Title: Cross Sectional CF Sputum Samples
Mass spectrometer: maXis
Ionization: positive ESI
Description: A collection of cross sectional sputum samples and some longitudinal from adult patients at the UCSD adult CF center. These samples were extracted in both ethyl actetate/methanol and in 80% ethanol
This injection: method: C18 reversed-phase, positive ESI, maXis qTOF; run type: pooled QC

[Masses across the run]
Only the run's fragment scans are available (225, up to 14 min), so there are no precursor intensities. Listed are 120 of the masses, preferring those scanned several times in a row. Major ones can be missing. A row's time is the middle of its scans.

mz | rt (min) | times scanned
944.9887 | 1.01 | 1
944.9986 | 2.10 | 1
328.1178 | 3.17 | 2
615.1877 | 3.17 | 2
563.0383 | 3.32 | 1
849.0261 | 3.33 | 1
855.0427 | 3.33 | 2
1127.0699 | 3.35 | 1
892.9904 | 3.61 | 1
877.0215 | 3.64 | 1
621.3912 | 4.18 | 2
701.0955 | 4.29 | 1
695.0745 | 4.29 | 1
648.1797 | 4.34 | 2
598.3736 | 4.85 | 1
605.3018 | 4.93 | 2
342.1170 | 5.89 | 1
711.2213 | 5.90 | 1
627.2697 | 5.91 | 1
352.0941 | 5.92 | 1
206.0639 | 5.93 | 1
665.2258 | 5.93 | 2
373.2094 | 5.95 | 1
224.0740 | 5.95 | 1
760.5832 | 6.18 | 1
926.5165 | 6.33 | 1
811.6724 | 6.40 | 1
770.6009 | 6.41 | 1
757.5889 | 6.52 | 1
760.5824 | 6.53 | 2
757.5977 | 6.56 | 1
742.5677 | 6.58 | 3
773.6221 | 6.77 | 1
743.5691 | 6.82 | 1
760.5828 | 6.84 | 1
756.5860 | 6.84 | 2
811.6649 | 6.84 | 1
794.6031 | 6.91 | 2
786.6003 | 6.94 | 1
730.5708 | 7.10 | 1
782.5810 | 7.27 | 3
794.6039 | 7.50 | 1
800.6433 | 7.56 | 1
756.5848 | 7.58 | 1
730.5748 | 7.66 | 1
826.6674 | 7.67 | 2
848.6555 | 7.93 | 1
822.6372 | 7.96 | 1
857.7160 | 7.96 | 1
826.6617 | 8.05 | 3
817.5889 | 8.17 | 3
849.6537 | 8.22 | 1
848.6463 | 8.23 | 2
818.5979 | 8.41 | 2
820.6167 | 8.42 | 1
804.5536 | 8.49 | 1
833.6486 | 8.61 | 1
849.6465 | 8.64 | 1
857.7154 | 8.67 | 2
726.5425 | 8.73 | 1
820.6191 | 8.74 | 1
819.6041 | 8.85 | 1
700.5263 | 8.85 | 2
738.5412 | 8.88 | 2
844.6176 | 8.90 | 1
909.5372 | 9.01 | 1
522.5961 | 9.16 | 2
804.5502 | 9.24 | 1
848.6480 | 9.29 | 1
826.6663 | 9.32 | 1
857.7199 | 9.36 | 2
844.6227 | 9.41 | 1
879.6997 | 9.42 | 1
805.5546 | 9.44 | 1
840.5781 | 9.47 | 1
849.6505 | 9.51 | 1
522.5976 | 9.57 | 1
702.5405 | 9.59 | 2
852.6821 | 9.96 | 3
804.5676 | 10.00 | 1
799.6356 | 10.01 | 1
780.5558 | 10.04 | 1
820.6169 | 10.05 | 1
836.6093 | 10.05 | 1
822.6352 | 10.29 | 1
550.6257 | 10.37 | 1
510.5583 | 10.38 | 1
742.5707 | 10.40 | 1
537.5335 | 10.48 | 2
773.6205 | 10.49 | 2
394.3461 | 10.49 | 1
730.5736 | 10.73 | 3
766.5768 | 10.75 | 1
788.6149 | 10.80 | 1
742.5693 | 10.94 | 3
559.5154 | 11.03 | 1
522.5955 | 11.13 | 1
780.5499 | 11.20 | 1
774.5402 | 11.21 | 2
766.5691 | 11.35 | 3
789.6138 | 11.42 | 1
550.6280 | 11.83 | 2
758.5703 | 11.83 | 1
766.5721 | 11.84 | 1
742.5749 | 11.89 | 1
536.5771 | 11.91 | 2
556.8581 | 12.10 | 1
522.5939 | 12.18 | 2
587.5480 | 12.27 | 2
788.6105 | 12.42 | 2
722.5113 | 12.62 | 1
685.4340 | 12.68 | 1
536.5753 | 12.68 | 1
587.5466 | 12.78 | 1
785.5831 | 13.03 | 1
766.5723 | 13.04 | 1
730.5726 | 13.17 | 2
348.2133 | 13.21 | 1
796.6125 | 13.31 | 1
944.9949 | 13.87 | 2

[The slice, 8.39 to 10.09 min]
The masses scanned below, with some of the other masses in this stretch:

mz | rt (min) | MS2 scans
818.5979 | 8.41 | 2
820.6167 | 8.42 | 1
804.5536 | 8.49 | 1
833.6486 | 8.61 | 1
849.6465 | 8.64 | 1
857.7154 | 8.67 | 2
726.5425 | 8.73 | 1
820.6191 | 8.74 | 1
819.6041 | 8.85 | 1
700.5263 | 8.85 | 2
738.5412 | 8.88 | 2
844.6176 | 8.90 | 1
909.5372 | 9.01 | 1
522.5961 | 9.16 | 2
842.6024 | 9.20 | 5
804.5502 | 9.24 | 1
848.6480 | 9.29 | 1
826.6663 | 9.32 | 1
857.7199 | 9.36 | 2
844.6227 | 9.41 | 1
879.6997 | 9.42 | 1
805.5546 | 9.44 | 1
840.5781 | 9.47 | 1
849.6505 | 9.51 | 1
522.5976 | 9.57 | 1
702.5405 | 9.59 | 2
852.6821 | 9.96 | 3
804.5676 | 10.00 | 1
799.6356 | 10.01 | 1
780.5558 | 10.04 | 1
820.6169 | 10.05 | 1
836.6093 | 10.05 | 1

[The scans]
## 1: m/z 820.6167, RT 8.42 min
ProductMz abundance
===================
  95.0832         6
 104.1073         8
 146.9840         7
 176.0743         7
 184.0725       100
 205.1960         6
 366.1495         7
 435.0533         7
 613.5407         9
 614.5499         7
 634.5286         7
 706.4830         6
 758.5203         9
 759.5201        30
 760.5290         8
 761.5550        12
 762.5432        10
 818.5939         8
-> Probably PC O-40:6, C48H86NO7P, as [M+H]+.
Assigned peaks: m/z 762.5432 C44H77NO7P+ | m/z 706.4830 C40H69NO7P+ | m/z 614.5499 C40H72NO3+ | m/z 205.1960 C15H25+ | m/z 146.9840 C4H4O4P+ | m/z 104.1073 C5H14NO+

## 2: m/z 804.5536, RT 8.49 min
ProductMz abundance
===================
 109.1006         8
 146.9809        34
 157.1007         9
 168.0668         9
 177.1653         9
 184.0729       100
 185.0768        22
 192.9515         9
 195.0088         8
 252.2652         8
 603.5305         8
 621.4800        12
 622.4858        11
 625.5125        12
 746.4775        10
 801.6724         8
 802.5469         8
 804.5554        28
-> Probably PC 38:7, C46H78NO8P, as [M+H]+.
Assigned peaks: m/z 804.5554 C46H79NO8P+ (precursor) | m/z 746.4775 C42H69NO8P+ | m/z 622.4858 C40H64NO4+ | m/z 157.1007 C12H13+ | m/z 109.1006 C8H13+

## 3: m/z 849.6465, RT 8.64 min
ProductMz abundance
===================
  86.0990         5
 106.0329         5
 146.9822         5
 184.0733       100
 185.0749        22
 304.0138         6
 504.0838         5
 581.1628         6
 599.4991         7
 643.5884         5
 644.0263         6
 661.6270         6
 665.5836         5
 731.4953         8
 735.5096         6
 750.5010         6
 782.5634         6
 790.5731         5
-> Probably SM 44:6;O3, C49H89N2O7P, as [M+H]+.
Assigned peaks: m/z 790.5731 C46H81NO7P+ | m/z 735.5096 C41H72N2O7P+

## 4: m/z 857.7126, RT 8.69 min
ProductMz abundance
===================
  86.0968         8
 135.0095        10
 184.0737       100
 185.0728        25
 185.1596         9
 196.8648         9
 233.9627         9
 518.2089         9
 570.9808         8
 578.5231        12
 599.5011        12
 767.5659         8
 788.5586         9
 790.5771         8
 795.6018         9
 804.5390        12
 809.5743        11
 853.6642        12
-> A weak lead: PC O-42:2, C50H98NO7P, [M+H]+. What was isolated is the M+1 isotope of that ion.

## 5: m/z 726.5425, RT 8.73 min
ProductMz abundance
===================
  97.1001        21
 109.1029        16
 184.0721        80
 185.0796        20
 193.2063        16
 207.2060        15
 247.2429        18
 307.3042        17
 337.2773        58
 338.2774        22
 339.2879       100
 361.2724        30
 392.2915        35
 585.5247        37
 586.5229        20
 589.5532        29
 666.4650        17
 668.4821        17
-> Ion formula probably C41H77NO7P+. Class: Glycerophospholipids.
Assigned peaks: m/z 668.4821 C38H69O7P+• | m/z 666.4650 C38H67O7P+• | m/z 589.5532 C39H73O3+ | m/z 585.5247 C39H69O3+ | m/z 392.2915 C20H43NO4P+ | m/z 361.2724 C23H37O3+ | m/z 339.2879 C21H39O3+ | m/z 337.2773 C24H35N+• | m/z 247.2429 C18H31+ | m/z 185.0796 C9H13O4+ | m/z 97.1001 C7H13+

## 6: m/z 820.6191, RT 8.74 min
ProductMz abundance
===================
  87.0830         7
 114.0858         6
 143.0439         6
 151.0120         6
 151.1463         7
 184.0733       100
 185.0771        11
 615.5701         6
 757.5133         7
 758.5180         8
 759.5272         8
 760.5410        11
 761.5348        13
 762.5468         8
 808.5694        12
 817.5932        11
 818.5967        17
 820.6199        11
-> [M+H]+ of PC O-40:6, C48H86NO7P (rule-based lipid annotation).
Assigned peaks: m/z 820.6199 C48H87NO7P+ (precursor) | m/z 762.5468 C44H77NO7P+ | m/z 760.5410 C45H77O7P+• | m/z 615.5701 C41H75O3+

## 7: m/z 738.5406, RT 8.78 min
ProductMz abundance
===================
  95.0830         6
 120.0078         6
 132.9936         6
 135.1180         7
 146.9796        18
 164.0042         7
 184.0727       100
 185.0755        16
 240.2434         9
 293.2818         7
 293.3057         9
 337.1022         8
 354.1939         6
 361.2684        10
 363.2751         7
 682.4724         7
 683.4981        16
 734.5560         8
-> Probably PC O-34:5, C42H76NO7P, as [M+H]+.
Assigned peaks: m/z 683.4981 C39H72O7P+ | m/z 293.2818 C20H37O+

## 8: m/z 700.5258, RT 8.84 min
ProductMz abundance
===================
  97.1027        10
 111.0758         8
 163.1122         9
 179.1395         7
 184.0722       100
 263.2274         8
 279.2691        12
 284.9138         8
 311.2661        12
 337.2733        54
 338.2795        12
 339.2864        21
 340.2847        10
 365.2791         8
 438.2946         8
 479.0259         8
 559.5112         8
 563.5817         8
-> Ion formula probably C39H75NO7P+.
Assigned peaks: m/z 559.5112 C37H67O3+ | m/z 438.2946 C21H45NO6P+ | m/z 365.2791 C19H42O4P+ | m/z 340.2847 C20H38NO3+ | m/z 337.2733 C21H37O3+ | m/z 279.2691 C19H35O+ | m/z 163.1122 C11H15O+

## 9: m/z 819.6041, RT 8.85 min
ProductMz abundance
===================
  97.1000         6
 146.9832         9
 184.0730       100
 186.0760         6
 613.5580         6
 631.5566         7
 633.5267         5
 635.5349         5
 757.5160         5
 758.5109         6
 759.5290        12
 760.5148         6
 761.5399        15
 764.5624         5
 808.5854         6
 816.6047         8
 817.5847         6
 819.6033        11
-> A weak lead: PC O-40:7, C48H84NO7P, [M+H]+. What was isolated is the M+1 isotope of that ion.

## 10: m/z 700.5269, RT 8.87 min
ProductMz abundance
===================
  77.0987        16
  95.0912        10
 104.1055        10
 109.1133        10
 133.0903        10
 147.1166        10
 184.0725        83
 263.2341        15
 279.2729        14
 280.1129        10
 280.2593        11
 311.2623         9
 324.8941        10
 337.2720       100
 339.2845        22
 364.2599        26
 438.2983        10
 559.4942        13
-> Ion formula probably C39H75NO7P+. Class: Glycerophospholipids.
Assigned peaks: m/z 438.2983 C21H45NO6P+ | m/z 364.2599 C18H39NO4P+ | m/z 337.2720 C21H37O3+ | m/z 147.1166 C11H15+

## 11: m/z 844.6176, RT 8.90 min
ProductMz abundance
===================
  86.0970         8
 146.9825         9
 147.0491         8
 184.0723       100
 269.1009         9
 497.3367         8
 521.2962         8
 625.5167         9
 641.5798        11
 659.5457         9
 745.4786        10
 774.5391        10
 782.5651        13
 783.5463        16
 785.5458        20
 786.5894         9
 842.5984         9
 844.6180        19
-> A weak lead: PC O-42:8, C50H86NO7P, [M+H]+. This scan alone may not settle the call.
Assigned peaks: m/z 844.6180 C50H87NO7P+ (precursor) | m/z 785.5458 C47H78O7P+ | m/z 782.5651 C48H79O6P+• | m/z 774.5391 C45H77NO7P+ | m/z 497.3367 C28H50O5P+ | m/z 86.0970 C5H12N+

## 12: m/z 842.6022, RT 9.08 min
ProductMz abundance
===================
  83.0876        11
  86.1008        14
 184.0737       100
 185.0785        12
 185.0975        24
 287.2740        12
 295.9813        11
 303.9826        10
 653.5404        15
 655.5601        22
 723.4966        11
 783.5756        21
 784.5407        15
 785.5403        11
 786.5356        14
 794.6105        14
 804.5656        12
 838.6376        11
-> Composition C48H86NNaO7P+; not identified further. Class: Glycerophospholipids. Another ion of the same compound would help confirm this.
Assigned peaks: m/z 794.6105 C46H85NO7P+ | m/z 786.5356 C44H78NNaO7P+ | m/z 785.5403 C45H79NaO7P+ | m/z 784.5407 C45H78NaO7P+• | m/z 287.2740 C21H35+

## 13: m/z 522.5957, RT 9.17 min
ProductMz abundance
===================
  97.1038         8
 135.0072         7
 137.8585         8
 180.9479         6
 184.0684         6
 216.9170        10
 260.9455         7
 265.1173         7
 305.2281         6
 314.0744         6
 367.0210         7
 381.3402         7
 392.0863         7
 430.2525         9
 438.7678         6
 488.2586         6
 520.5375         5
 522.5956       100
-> Ion formula probably C36H76N+.

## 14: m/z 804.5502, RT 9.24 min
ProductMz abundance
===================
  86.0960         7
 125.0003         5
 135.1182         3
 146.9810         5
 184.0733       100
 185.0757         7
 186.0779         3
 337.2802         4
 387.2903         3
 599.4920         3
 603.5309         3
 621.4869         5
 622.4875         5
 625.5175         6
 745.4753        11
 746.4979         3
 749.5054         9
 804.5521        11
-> Likely formula C46H78NO8P ([M+H]+, ion C46H79NO8P+).
Assigned peaks: m/z 804.5521 C46H79NO8P+ (precursor) | m/z 745.4753 C43H70O8P+ | m/z 125.0003 C2H6O4P+ | m/z 86.0960 C5H12N+

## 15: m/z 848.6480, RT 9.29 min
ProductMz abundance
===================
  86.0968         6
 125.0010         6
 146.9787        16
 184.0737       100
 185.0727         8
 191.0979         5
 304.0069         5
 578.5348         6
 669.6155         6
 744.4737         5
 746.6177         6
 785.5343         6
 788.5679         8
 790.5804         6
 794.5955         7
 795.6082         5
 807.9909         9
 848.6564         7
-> A weak lead: PC O-42:6, C50H90NO7P, [M+H]+. This scan alone may not settle the call.
Assigned peaks: m/z 848.6564 C50H91NO7P+ (precursor) | m/z 795.6082 C50H84O5P+ | m/z 746.6177 C46H85NO4P+ | m/z 669.6155 C45H81O3+ | m/z 86.0968 C5H12N+

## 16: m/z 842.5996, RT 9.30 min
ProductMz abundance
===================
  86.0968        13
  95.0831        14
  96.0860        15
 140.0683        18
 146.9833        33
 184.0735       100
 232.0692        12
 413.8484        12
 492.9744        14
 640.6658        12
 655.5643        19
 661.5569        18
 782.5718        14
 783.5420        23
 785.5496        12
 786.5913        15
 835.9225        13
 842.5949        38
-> Ion formula probably C48H86NNaO7P+. Another ion of the same compound would help confirm this.
Assigned peaks: m/z 842.5949 C48H86NNaO7P+ (precursor) | m/z 785.5496 C45H79NaO7P+ | m/z 232.0692 C7H16NNaO4P+ | m/z 146.9833 C4H4O4P+ | m/z 140.0683 C5H11NNaO2+ | m/z 86.0968 C5H12N+

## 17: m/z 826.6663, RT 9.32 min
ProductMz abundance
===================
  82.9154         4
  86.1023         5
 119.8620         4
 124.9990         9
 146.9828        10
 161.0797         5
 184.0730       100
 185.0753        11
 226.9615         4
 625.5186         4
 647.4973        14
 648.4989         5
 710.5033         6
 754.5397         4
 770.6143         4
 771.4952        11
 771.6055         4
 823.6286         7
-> Probably PC O-40:3, C48H92NO7P, as [M+H]+.
Assigned peaks: m/z 647.4973 C36H72O7P+ | m/z 161.0797 C7H13O4+ | m/z 124.9990 C2H6O4P+

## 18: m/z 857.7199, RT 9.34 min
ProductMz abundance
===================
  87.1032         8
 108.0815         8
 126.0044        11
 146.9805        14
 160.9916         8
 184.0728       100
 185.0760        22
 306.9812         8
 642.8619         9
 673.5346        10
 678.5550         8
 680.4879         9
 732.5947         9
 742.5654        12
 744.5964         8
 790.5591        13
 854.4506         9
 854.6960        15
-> A weak lead: PC O-42:2, C50H98NO7P, [M+H]+. What was isolated is the M+1 isotope of that ion.

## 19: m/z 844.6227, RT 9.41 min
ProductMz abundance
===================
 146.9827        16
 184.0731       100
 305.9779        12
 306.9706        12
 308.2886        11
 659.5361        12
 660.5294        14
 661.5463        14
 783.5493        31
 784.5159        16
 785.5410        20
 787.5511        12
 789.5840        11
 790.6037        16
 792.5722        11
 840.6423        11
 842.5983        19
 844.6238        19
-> Ion formula probably C48H88NNaO7P+. Another ion of the same compound would help confirm this.
Assigned peaks: m/z 844.6238 C48H88NNaO7P+ (precursor) | m/z 790.6037 C45H86NNaO6P+ | m/z 789.5840 C47H82O7P+ | m/z 787.5511 C44H79NNaO7P+• | m/z 785.5410 C45H79NaO7P+ | m/z 146.9827 C2H5NaO4P+

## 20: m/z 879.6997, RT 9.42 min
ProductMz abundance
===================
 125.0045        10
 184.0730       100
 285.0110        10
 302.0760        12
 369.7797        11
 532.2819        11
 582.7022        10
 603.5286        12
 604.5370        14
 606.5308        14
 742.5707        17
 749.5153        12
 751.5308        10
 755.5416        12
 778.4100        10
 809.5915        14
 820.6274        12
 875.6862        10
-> A weak lead: PC O-44:5, C52H96NO7P, [M+H]+. What was isolated is the M+1 isotope of that ion.

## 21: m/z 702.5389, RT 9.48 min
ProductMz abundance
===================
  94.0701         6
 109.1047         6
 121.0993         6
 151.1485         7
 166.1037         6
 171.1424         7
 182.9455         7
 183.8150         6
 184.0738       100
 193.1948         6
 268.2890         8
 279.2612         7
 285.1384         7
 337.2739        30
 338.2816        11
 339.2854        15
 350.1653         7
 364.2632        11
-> Ion formula probably C39H77NO7P+.
Assigned peaks: m/z 338.2816 C17H41NO3P+ | m/z 337.2739 C21H37O3+ | m/z 193.1948 C14H25+ | m/z 151.1485 C11H19+

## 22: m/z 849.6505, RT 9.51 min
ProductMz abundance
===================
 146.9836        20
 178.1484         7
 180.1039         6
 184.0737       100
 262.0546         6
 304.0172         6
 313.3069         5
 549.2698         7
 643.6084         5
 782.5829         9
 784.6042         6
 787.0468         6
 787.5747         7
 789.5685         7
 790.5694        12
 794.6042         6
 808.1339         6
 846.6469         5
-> Ion formula probably C50H91NO7P+. What was isolated is the M+1 isotope of that ion.

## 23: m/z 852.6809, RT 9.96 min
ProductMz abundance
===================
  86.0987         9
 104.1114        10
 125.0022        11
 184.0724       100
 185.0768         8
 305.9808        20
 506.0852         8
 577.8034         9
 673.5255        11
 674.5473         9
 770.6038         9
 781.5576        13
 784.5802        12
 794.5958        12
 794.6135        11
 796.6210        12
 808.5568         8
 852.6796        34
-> Lipid: PC O-42:4 (C50H94NO7P, [M+H]+).
Assigned peaks: m/z 852.6796 C50H95NO7P+ (precursor) | m/z 796.6210 C46H87NO7P+ | m/z 794.6135 C47H87O7P+• | m/z 770.6038 C44H85NO7P+ | m/z 674.5473 C38H77NO6P+

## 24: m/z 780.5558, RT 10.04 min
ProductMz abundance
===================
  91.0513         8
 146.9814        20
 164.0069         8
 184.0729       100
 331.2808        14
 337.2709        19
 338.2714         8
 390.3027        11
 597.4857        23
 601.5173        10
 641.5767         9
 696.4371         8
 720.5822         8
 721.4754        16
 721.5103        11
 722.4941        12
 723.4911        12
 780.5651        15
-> Probably PC 36:5, C44H78NO8P, as [M+H]+.
Assigned peaks: m/z 723.4911 C41H72O8P+ | m/z 721.4754 C41H70O8P+ | m/z 601.5173 C39H69O4+ | m/z 390.3027 C24H40NO3+

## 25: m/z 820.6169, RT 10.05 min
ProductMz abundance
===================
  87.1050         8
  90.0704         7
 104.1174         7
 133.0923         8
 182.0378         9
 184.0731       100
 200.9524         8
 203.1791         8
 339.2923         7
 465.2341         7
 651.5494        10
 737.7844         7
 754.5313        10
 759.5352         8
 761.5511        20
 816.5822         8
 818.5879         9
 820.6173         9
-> A weak lead: PC O-40:6, C48H86NO7P, [M+H]+.
Assigned peaks: m/z 820.6173 C48H87NO7P+ (precursor) | m/z 761.5511 C45H78O7P+ | m/z 203.1791 C15H23+

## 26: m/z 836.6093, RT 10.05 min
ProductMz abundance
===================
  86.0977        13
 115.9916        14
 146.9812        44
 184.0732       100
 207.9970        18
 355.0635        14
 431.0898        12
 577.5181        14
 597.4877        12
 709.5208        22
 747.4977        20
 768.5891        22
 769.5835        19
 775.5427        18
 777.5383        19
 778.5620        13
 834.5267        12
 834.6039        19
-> Ion formula probably C46H88NNaO8P+. Another ion of the same compound would help confirm this.
Assigned peaks: m/z 777.5383 C43H79NaO8P+ | m/z 709.5208 C41H74O7P+ | m/z 207.9970 C3H8NNaO6P+ | m/z 146.9812 C2H5NaO4P+

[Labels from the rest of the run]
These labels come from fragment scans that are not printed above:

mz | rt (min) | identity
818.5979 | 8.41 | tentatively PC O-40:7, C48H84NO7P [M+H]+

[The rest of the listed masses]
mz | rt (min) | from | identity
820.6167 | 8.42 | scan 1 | likely PC O-40:6, C48H86NO7P [M+H]+
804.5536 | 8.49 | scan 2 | likely PC 38:7, C46H78NO8P [M+H]+
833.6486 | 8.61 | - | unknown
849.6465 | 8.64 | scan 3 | likely SM 44:6;O3, C49H89N2O7P [M+H]+
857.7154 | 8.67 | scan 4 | perhaps an isotope peak of C50H99NO7P+
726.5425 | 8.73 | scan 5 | tentatively C41H77NO7P+
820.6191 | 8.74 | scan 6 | PC O-40:6, C48H86NO7P [M+H]+
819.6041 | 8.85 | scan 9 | perhaps an isotope peak of C48H85NO7P+
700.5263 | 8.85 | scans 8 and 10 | tentatively C39H75NO7P+
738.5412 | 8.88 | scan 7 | likely PC O-34:5, C42H76NO7P [M+H]+
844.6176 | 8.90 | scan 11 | tentatively PC O-42:8, C50H86NO7P [M+H]+
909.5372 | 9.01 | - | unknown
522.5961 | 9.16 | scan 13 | tentatively C36H76N+
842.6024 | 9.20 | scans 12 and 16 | probably C48H86NNaO7P+
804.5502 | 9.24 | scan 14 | probably C46H78NO8P [M+H]+
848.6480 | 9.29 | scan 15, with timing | tentatively PC O-42:6, C50H90NO7P [M+H]+, though it may just be [M+Na]+ of the molecule that gives 826.6663 (likely PC O-40:3)
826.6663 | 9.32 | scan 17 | likely PC O-40:3, C48H92NO7P [M+H]+
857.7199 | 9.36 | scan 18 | perhaps an isotope peak of C50H99NO7P+
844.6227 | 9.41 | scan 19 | tentatively C48H88NNaO7P+
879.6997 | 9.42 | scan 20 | perhaps an isotope peak of C52H97NO7P+
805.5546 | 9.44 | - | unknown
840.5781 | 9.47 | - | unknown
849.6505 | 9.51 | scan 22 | perhaps an isotope peak of C50H91NO7P+
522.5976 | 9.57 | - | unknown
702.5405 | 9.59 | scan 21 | tentatively C39H77NO7P+
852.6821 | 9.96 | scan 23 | PC O-42:4, C50H94NO7P [M+H]+
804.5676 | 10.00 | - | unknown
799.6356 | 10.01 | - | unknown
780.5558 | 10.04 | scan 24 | likely PC 36:5, C44H78NO8P [M+H]+
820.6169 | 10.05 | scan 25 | tentatively PC O-40:6, C48H86NO7P [M+H]+
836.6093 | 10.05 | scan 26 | tentatively C46H88NNaO8P+